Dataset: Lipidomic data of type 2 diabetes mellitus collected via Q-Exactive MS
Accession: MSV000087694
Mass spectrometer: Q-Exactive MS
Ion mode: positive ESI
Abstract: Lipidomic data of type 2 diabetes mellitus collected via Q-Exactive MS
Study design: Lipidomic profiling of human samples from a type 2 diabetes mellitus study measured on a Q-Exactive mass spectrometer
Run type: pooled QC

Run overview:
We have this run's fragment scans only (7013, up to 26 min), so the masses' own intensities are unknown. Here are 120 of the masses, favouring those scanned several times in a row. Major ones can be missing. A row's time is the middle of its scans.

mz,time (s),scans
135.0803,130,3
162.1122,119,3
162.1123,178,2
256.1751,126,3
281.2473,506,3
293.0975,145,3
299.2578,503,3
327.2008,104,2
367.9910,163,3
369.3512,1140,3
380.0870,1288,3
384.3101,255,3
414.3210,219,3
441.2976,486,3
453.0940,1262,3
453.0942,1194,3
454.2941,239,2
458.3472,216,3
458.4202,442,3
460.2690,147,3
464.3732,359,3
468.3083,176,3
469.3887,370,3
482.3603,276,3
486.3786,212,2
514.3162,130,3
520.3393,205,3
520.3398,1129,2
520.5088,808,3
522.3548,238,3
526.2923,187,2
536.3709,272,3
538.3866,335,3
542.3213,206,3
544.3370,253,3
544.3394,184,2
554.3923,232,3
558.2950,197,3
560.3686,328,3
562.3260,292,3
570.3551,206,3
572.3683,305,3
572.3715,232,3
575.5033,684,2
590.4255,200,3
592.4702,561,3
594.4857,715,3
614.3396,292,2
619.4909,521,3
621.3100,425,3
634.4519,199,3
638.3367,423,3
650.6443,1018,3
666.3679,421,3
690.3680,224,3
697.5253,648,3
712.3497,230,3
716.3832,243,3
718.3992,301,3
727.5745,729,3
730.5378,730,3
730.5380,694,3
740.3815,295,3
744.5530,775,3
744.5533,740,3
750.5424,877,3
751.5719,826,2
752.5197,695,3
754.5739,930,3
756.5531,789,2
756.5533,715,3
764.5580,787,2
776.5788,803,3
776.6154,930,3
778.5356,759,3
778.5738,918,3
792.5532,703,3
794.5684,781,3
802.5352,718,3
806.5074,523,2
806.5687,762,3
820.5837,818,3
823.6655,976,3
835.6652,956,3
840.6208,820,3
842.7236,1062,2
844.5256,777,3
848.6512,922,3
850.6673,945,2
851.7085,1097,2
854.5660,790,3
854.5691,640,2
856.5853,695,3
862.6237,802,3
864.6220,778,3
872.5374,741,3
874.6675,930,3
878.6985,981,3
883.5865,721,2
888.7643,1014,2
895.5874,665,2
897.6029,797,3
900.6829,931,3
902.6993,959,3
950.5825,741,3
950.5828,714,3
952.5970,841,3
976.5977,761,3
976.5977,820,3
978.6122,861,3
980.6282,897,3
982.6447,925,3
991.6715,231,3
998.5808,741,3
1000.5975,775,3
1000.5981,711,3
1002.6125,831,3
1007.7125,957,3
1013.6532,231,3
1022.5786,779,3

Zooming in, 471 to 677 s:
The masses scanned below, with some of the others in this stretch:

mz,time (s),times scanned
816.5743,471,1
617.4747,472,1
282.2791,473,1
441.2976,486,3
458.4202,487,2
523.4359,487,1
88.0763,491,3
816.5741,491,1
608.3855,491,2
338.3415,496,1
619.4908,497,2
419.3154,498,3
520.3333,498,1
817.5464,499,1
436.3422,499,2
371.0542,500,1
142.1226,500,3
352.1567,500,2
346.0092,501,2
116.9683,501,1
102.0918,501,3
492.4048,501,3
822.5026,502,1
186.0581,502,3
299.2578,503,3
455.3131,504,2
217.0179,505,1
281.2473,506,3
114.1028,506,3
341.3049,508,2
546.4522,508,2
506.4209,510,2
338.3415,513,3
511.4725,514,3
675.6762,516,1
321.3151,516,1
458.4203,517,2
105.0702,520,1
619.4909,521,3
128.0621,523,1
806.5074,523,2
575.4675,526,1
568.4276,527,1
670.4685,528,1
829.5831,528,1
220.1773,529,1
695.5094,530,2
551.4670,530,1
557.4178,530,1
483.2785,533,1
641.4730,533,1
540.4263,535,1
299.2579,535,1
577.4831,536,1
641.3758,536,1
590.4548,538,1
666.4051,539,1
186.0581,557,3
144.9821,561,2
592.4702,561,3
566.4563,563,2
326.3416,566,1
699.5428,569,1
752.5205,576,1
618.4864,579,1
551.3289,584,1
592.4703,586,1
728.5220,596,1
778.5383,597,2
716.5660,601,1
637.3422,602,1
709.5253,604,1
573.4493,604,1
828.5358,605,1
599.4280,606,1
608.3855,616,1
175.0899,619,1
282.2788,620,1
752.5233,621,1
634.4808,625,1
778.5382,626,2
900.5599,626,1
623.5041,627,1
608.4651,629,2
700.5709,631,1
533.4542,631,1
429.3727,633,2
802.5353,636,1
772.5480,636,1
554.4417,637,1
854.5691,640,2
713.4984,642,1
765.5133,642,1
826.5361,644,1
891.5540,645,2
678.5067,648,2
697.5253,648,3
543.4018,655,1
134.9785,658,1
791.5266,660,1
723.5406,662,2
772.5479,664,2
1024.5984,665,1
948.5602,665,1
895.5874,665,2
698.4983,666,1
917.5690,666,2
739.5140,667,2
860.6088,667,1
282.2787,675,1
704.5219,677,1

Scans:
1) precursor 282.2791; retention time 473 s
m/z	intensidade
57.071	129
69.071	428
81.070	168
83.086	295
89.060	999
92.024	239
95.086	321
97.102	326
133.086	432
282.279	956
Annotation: The ion is C18H36NO+.
Fragment ions: 57.071 C4H9+; 69.071 C5H9+; 81.070 C6H9+; 83.086 C6H11+; 95.086 C7H11+; 97.102 C7H13+; 282.279 C18H36NO+ precursor

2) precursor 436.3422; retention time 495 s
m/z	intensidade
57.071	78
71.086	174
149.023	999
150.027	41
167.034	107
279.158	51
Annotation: Ion C26H46NO4+, likely [M+NH4]+ of C26H42O4; structure open.
Chance of each structure for C26H42O4 [M+NH4]+: 0.11 Dinonyl phthalate, CCCCCCCCCOC(=O)c1ccccc1C(=O)OCCCCCCCCC; 0.05 Octyl decyl phthalate, CCCCCCCCCCOC(=O)c1ccccc1C(=O)OCCCCCCCC; 0.04 1-O-heptyl 2-O-undecyl benzene-1,2-dicarboxylate, CCCCCCCCCCCOC(=O)c1ccccc1C(=O)OCCCCCCC; 0.03 bis(2-ethylheptyl) benzene-1,2-dicarboxylate, CCCCCC(CC)COC(=O)c1ccccc1C(=O)OCC(CC)CCCCC; 0.77 something else
Fragment ions: 57.071 C4H9+; 71.086 C5H11+; 149.023 C8H5O3+; 167.034 C8H7O4+

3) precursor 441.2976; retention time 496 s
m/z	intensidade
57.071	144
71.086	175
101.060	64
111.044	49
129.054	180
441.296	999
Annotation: Best ion formula, uncertain: C26H42NaO4+. This scan alone may not settle the call.
Chance of each structure for C26H42O4 [M+Na]+: 0.08 Diisononyl phthalate, CC(C)CCCCCCOC(=O)c1ccccc1C(=O)OCCCCCCC(C)C; 0.03 bis(2-ethylheptyl) benzene-1,2-dicarboxylate, CCCCCC(CC)COC(=O)c1ccccc1C(=O)OCC(CC)CCCCC; 0.89 something else
Fragment ions: 57.071 C4H9+; 71.086 C5H11+; 101.060 C5H9O2+; 111.044 C6H7O2+; 129.054 C6H9O3+; 441.296 C26H42NaO4+ precursor

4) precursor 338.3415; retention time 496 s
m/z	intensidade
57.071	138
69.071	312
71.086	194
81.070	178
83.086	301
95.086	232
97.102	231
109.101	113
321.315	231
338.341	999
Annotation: Ion C22H44NO+, likely [M+H]+ of C22H43NO; structure open.
Fragment ions: 57.071 C4H9+; 69.071 C5H9+; 71.086 C5H11+; 81.070 C6H9+; 83.086 C6H11+; 95.086 C7H11+; 97.102 C7H13+; 109.101 C8H13+; 338.341 C22H44NO+ precursor

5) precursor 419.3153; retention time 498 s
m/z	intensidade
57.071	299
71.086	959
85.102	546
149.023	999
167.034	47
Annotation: Ion C26H43O4+, likely [M+H]+ of C26H42O4; structure open.
Fragment ions: 57.071 C4H9+; 71.086 C5H11+; 85.102 C6H13+; 149.023 C8H5O3+; 167.034 C8H7O4+

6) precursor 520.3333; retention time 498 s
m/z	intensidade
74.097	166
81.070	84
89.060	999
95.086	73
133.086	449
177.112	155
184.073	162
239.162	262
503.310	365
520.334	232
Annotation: Tentatively undecaethylene glycol, OCCOCCOCCOCCOCCOCCOCCOCCOCCOCCOCCO or a related isomer (C22H46O12, [M+NH4]+).
Chance of each structure for C22H46O12 [M+NH4]+: 0.36 undecaethylene glycol, OCCOCCOCCOCCOCCOCCOCCOCCOCCOCCOCCO; 0.64 something else
Fragment ions: 81.070 C6H9+; 89.060 C4H9O2+; 95.086 C7H11+; 133.086 C6H13O3+; 177.112 C8H17O4+; 520.334 C22H50NO12+ precursor

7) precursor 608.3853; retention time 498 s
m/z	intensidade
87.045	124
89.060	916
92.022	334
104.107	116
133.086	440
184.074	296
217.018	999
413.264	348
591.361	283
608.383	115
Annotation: The ion is C26H58NO14+. Class: Organooxygen compounds.
Fragment ions: 87.045 C4H7O2+; 89.060 C4H9O2+; 133.086 C6H13O3+; 591.361 C26H55O14+; 608.383 C26H58NO14+ precursor

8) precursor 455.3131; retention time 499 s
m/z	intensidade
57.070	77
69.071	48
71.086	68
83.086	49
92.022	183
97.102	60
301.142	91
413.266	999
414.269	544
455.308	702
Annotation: Low-mass fragments fit 97.102 C7H13+, 71.086 C5H11+, 57.070 C4H9+. No formula scored well. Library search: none.

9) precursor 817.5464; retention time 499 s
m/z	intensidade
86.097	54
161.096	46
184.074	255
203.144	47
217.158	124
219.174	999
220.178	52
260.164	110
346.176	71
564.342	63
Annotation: Ion C48H73N4O7+, likely [M+NH4]+ of C48H69N3O7; structure open. Class: Benzene and substituted derivatives.
Chance of each structure for C48H69N3O7 [M+NH4]+: 0.06 CC(C)(C)c1cc(Cn2c(=O)n(Cc3cc(C(C)(C)C)c(O)c(C(C)(C)C)c3)c(=O)n(Cc3cc(C(C)(C)C)c(O)c(C(C)(C)CO)c3)c2=O)cc(C(C)(C)C)c1O (in silico); 0.06 CC(C)(C)c1cc(Cn2c(=O)n(Cc3cc(C(C)(C)C)c(O)c(C(C)(C)C)c3)c(=O)n(C(O)c3cc(C(C)(C)C)c(O)c(C(C)(C)C)c3)c2=O)cc(C(C)(C)C)c1O (in silico); 0.88 something else
Fragment ions: 86.097 C5H12N+; 161.096 C11H13O+; 203.144 C14H19O+; 217.158 C15H21O+; 219.174 C15H23O+; 260.164 C16H22NO2+

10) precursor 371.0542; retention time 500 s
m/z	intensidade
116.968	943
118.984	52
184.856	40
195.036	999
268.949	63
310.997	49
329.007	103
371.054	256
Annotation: Likely metal adduct ion.

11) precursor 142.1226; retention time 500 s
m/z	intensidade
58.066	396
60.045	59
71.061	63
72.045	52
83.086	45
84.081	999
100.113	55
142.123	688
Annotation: Ion C8H16NO+, likely [M+H]+ of C8H15NO; structure open.
Fragment ions: 58.066 C3H8N+; 60.045 C2H6NO+; 72.045 C3H6NO+; 83.086 C6H11+; 84.081 C5H10N+; 100.113 C6H14N+; 142.123 C8H16NO+ precursor

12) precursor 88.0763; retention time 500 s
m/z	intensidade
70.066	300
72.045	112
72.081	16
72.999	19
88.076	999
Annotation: Ion C4H10NO+, likely [M+H]+ of C4H9NO; structure open.
Fragment ions: 70.066 C4H8N+; 72.045 C3H6NO+; 88.076 C4H10NO+ precursor

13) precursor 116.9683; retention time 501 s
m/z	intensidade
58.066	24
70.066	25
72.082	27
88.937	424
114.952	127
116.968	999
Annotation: Likely inorganic or metal-containing ion.

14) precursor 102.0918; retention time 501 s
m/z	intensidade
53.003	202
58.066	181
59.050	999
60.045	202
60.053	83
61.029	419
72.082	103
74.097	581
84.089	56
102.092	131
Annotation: Best ion formula, uncertain: C5H12NO+.
Fragment ions: 58.066 C3H8N+; 59.050 C3H7O+; 60.045 C2H6NO+; 72.082 C4H10N+; 74.097 C4H12N+; 102.092 C5H12NO+ precursor

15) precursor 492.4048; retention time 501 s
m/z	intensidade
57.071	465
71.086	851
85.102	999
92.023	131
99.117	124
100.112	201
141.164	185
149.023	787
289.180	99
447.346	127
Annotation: Best ion formula, uncertain: C30H54NO4+.
Fragment ions: 57.071 C4H9+; 71.086 C5H11+; 85.102 C6H13+; 99.117 C7H15+; 141.164 C10H21+; 149.023 C8H5O3+

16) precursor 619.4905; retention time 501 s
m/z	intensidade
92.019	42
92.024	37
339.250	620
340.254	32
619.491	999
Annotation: Best ion formula, uncertain: C36H68NaO6+. This scan alone may not settle the call.

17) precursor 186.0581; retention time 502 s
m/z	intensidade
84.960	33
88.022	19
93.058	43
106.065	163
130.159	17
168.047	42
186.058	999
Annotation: Best ion formula, uncertain: C8H12NO2S+.
Fragment ions: 88.022 C3H6NS+; 93.058 C6H7N+•; 106.065 C7H8N+; 168.047 C8H10NOS+; 186.058 C8H12NO2S+ precursor

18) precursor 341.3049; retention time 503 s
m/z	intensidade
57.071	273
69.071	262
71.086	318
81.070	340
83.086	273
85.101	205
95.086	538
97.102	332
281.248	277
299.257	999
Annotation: Ion C21H41O3+, likely [M+H]+ of C21H40O3; structure open.
Fragment ions: 57.071 C4H9+; 69.071 C5H9+; 71.086 C5H11+; 81.070 C6H9+; 83.086 C6H11+; 85.101 C6H13+; 95.086 C7H11+; 97.102 C7H13+; 281.248 C18H33O2+

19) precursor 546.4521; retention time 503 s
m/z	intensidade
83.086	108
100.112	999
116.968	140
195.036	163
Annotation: Tentative formulas, best first: C34H60NO4+, score 0.58. If C34H60NO4+: assigned ions: 100.112 C6H14N+, 83.086 C6H11+. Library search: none.

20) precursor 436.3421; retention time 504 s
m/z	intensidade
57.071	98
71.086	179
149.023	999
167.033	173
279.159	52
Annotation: Ion C26H46NO4+, likely [M+NH4]+ of C26H42O4; structure open. Class: Benzene and substituted derivatives.
Chance of each structure for C26H42O4 [M+NH4]+: 0.11 Dinonyl phthalate, CCCCCCCCCOC(=O)c1ccccc1C(=O)OCCCCCCCCC; 0.05 Octyl decyl phthalate, CCCCCCCCCCOC(=O)c1ccccc1C(=O)OCCCCCCCC; 0.04 1-O-heptyl 2-O-undecyl benzene-1,2-dicarboxylate, CCCCCCCCCCCOC(=O)c1ccccc1C(=O)OCCCCCCC; 0.03 bis(2-ethylheptyl) benzene-1,2-dicarboxylate, CCCCCC(CC)COC(=O)c1ccccc1C(=O)OCC(CC)CCCCC; 0.77 something else
Fragment ions: 57.071 C4H9+; 71.086 C5H11+; 149.023 C8H5O3+; 167.033 C8H7O4+; 279.159 C16H23O4+

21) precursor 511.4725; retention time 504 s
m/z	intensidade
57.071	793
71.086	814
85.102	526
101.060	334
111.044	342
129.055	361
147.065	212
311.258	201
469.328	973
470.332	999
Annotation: The ion is C32H63O4+. Class: Fatty Acyls.
Fragment ions: 57.071 C4H9+; 71.086 C5H11+; 85.102 C6H13+; 101.060 C5H9O2+; 111.044 C6H7O2+; 129.055 C6H9O3+; 147.065 C6H11O4+

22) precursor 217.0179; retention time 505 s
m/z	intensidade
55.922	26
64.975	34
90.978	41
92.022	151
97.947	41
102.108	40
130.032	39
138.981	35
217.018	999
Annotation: Likely inorganic or metal-containing ion. This scan alone may not settle the call.

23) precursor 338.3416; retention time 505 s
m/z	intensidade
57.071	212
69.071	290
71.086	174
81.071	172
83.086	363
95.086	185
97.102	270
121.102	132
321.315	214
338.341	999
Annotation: Ion C22H44NO+, likely [M+H]+ of C22H43NO; structure open.
Fragment ions: 57.071 C4H9+; 69.071 C5H9+; 71.086 C5H11+; 81.071 C6H9+; 83.086 C6H11+; 95.086 C7H11+; 97.102 C7H13+; 121.102 C9H13+; 338.341 C22H44NO+ precursor

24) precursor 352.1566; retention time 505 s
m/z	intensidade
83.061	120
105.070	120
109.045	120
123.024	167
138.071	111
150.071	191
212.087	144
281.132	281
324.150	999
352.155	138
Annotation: Low-mass fragments fit 105.070 C8H9+, 83.061 C4H7N2+. No formula scored well. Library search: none.

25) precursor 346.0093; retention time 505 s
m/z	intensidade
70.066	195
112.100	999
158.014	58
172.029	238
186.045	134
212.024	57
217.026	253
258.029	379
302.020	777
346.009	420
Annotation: Mass differences fit CO2 to 302.020. Low-mass fragments fit 70.066 C4H8N+. Often a marker: 70.066 (proline immonium); isomers are possible. No formula scored well. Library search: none.

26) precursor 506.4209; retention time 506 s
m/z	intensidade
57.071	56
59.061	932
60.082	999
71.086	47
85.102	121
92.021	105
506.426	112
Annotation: Best ion formula, uncertain: C31H56NO4+. The call may need more than this one scan.
Fragment ions: 57.071 C4H9+; 71.086 C5H11+; 85.102 C6H13+; 506.426 C31H56NO4+ precursor

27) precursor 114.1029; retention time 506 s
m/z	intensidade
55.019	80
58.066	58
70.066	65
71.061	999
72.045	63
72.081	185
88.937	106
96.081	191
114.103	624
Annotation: Ion C5H12N3+, likely [M+H]+ of C5H11N3; structure open.
Fragment ions: 58.066 C3H8N+; 70.066 C4H8N+; 71.061 C3H7N2+; 72.081 C4H10N+; 114.103 C5H12N3+ precursor

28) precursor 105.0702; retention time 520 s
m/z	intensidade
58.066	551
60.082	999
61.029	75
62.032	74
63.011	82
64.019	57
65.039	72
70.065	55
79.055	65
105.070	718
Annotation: Best ion formula, uncertain: C8H9+.

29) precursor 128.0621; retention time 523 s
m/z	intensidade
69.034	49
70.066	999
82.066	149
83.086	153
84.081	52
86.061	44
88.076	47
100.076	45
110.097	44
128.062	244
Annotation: No formula scored well. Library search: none.

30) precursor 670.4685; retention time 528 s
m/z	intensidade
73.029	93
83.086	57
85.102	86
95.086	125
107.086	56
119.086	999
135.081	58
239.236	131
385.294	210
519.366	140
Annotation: Ion C40H64NO7+, likely [M+NH4]+ of C40H60O7; structure open.
Fragment ions: 73.029 C3H5O2+; 83.086 C6H11+; 85.102 C6H13+; 95.086 C7H11+; 107.086 C8H11+; 119.086 C9H11+; 135.081 C9H11O+

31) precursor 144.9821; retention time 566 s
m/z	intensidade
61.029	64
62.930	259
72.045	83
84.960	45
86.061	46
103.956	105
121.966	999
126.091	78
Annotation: Likely inorganic or metal-containing ion.

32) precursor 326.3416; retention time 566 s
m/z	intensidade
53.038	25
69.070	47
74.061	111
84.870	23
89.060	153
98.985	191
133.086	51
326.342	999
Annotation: The ion is C21H44NO+. This scan alone may not settle the call.

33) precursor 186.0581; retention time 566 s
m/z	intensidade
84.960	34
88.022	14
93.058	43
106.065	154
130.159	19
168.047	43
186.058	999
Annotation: Best ion formula, uncertain: C8H12NO2S+.
Fragment ions: 88.022 C3H6NS+; 93.058 C6H7N+•; 106.065 C7H8N+; 168.047 C8H10NOS+; 186.058 C8H12NO2S+ precursor

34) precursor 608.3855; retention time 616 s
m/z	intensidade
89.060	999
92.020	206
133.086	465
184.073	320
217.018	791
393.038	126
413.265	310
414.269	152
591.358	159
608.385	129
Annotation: Low-mass fragments fit 89.060 C4H9O2+. Often a marker: 89.060 (polyethylene glycol unit); isomers are possible. No formula scored well. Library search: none.

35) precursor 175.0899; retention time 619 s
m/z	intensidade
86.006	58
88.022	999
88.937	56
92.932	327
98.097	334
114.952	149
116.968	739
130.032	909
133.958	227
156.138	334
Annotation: Ion C7H15N2OS+, likely [M+H]+ of C7H14N2OS; structure open.
Chance of each structure for C7H14N2OS [M+H]+: 0.29 N,N-dimethylmorpholine-4-carbothioamide, CN(C)C(=S)N1CCOCC1; 0.71 something else
Fragment ions: 86.006 C3H4NS+; 88.022 C3H6NS+; 98.097 C6H12N+; 130.032 C5H8NOS+

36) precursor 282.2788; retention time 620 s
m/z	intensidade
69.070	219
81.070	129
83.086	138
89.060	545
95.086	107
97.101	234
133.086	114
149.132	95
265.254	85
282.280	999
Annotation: The ion is C18H36NO+.
Fragment ions: 69.070 C5H9+; 81.070 C6H9+; 83.086 C6H11+; 95.086 C7H11+; 97.101 C7H13+; 149.132 C11H17+; 265.254 C18H33O+; 282.280 C18H36NO+ precursor

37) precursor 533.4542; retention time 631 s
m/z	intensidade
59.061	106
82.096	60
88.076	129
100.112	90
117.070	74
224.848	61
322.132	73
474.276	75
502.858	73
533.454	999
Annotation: The ion is C32H62NaO4+. This ion alone may not settle the call.

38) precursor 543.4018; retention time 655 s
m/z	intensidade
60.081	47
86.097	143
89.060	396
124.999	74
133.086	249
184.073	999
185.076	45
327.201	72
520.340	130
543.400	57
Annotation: Low-mass fragments fit 89.060 C4H9O2+, 86.097 C5H12N+. Often a marker: 89.060 (polyethylene glycol unit); isomers are possible. No formula scored well. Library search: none.

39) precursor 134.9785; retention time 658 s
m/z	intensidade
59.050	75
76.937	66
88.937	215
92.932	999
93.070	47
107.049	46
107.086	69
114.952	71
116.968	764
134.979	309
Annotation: Likely inorganic or metal-containing ion.

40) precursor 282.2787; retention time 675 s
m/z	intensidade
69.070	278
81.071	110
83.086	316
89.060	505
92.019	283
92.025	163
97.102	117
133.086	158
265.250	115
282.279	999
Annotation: The ion is C18H36NO+.

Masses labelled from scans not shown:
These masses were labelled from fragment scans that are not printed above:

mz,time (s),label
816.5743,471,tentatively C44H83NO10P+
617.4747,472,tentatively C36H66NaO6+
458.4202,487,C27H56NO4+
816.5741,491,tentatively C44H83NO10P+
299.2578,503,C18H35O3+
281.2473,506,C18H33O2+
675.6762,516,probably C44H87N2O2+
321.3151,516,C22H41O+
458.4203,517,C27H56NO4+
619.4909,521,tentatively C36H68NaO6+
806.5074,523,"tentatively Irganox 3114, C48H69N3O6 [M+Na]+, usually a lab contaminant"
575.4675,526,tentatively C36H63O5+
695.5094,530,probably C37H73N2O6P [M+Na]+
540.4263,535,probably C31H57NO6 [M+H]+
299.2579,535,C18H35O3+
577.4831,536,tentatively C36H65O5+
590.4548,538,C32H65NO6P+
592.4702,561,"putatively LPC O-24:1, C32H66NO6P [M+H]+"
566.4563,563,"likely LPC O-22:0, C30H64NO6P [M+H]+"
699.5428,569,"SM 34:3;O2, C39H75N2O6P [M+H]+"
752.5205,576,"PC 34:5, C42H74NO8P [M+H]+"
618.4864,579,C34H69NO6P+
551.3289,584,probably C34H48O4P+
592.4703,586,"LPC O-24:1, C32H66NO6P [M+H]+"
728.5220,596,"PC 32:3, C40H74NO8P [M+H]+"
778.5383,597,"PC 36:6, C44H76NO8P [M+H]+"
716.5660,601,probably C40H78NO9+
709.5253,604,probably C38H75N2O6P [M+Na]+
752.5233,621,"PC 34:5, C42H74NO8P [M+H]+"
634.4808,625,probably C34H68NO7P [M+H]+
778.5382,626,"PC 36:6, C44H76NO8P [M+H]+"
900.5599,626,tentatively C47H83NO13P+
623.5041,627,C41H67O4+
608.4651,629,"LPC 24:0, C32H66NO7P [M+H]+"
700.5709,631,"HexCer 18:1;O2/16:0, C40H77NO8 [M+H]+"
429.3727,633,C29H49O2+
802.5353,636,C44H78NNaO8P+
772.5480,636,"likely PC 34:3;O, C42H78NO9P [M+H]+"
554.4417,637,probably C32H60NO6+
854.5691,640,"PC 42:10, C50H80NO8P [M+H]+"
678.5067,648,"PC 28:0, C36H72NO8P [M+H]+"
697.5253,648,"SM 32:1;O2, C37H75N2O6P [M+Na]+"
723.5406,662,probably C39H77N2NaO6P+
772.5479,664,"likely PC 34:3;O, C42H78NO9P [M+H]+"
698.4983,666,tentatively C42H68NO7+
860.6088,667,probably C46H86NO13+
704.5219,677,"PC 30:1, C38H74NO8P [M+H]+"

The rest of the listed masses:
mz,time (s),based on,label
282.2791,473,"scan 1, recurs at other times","C18H36NO+ (perhaps background, or a peak's tail)"
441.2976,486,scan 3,tentatively C26H42NaO4+
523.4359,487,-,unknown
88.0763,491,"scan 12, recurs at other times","probably C4H9NO [M+H]+ (perhaps background, or a peak's tail)"
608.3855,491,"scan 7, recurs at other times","C26H58NO14+ (perhaps background, or a peak's tail)"
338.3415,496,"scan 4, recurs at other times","probably C22H43NO [M+H]+ (perhaps background, or a peak's tail)"
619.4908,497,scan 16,tentatively C36H68NaO6+
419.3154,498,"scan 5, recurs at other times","probably C26H42O4 [M+H]+ (perhaps background, or a peak's tail)"
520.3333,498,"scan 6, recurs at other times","tentatively undecaethylene glycol or an isomer, C22H46O12 [M+NH4]+, usually a lab contaminant (perhaps background, or a peak's tail)"
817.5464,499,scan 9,probably C48H69N3O7 [M+NH4]+
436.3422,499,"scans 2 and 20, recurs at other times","probably C26H42O4 [M+NH4]+ (perhaps background, or a peak's tail)"
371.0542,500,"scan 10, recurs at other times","probably a metal adduct ion (perhaps background, or a peak's tail)"
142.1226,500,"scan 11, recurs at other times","probably C8H15NO [M+H]+ (perhaps background, or a peak's tail)"
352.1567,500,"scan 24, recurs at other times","unknown (perhaps background, or a peak's tail)"
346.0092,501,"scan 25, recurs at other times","unknown (perhaps background, or a peak's tail)"
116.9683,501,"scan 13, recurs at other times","probably an inorganic or metal-containing ion (perhaps background, or a peak's tail)"
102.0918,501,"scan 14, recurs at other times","tentatively C5H12NO+ (perhaps background, or a peak's tail)"
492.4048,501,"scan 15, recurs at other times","tentatively C30H54NO4+ (perhaps background, or a peak's tail)"
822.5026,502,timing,probably [M+Na]+ of the molecule that gives 817.5464 (C48H69N3O7)
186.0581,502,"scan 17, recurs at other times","tentatively C8H12NO2S+ (perhaps background, or a peak's tail)"
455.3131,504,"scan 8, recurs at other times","unknown (perhaps background, or a peak's tail)"
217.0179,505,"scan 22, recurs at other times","probably an inorganic or metal-containing ion (perhaps background, or a peak's tail)"
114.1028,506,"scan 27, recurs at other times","probably C5H11N3 [M+H]+ (perhaps background, or a peak's tail)"
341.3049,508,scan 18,probably C21H40O3 [M+H]+
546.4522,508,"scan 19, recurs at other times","unknown (perhaps background, or a peak's tail)"
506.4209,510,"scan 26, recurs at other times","tentatively C31H56NO4+ (perhaps background, or a peak's tail)"
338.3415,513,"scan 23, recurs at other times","probably C22H43NO [M+H]+ (perhaps background, or a peak's tail)"
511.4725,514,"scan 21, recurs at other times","C32H63O4+ (perhaps background, or a peak's tail)"
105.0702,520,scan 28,tentatively C8H9+
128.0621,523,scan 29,unknown
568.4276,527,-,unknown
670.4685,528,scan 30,probably C40H60O7 [M+NH4]+
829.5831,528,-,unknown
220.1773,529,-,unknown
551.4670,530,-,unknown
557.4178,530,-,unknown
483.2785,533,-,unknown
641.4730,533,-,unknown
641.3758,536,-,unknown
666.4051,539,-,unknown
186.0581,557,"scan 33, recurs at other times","tentatively C8H12NO2S+ (perhaps background, or a peak's tail)"
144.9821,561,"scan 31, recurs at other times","probably an inorganic or metal-containing ion (perhaps background, or a peak's tail)"
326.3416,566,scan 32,probably C21H44NO+
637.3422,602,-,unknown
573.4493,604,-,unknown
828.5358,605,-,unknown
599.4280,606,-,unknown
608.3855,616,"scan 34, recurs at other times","unknown (perhaps background, or a peak's tail)"
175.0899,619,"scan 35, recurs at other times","probably C7H14N2OS [M+H]+ (perhaps background, or a peak's tail)"
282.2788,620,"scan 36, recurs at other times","C18H36NO+ (perhaps background, or a peak's tail)"
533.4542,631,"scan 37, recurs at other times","probably C32H62NaO4+ (perhaps background, or a peak's tail)"
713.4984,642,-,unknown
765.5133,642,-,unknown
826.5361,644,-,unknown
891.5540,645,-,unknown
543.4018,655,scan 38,unknown
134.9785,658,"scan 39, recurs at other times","probably an inorganic or metal-containing ion (perhaps background, or a peak's tail)"
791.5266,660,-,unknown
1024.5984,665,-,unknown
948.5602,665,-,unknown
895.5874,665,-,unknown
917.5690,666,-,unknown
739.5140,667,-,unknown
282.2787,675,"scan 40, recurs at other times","probably C18H36NO+ (perhaps background, or a peak's tail)"

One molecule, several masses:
- At 499 s, 2 masses probably come from one molecule, C48H69N3O7: 817.5464 [M+NH4]+ and 822.5026 [M+Na]+.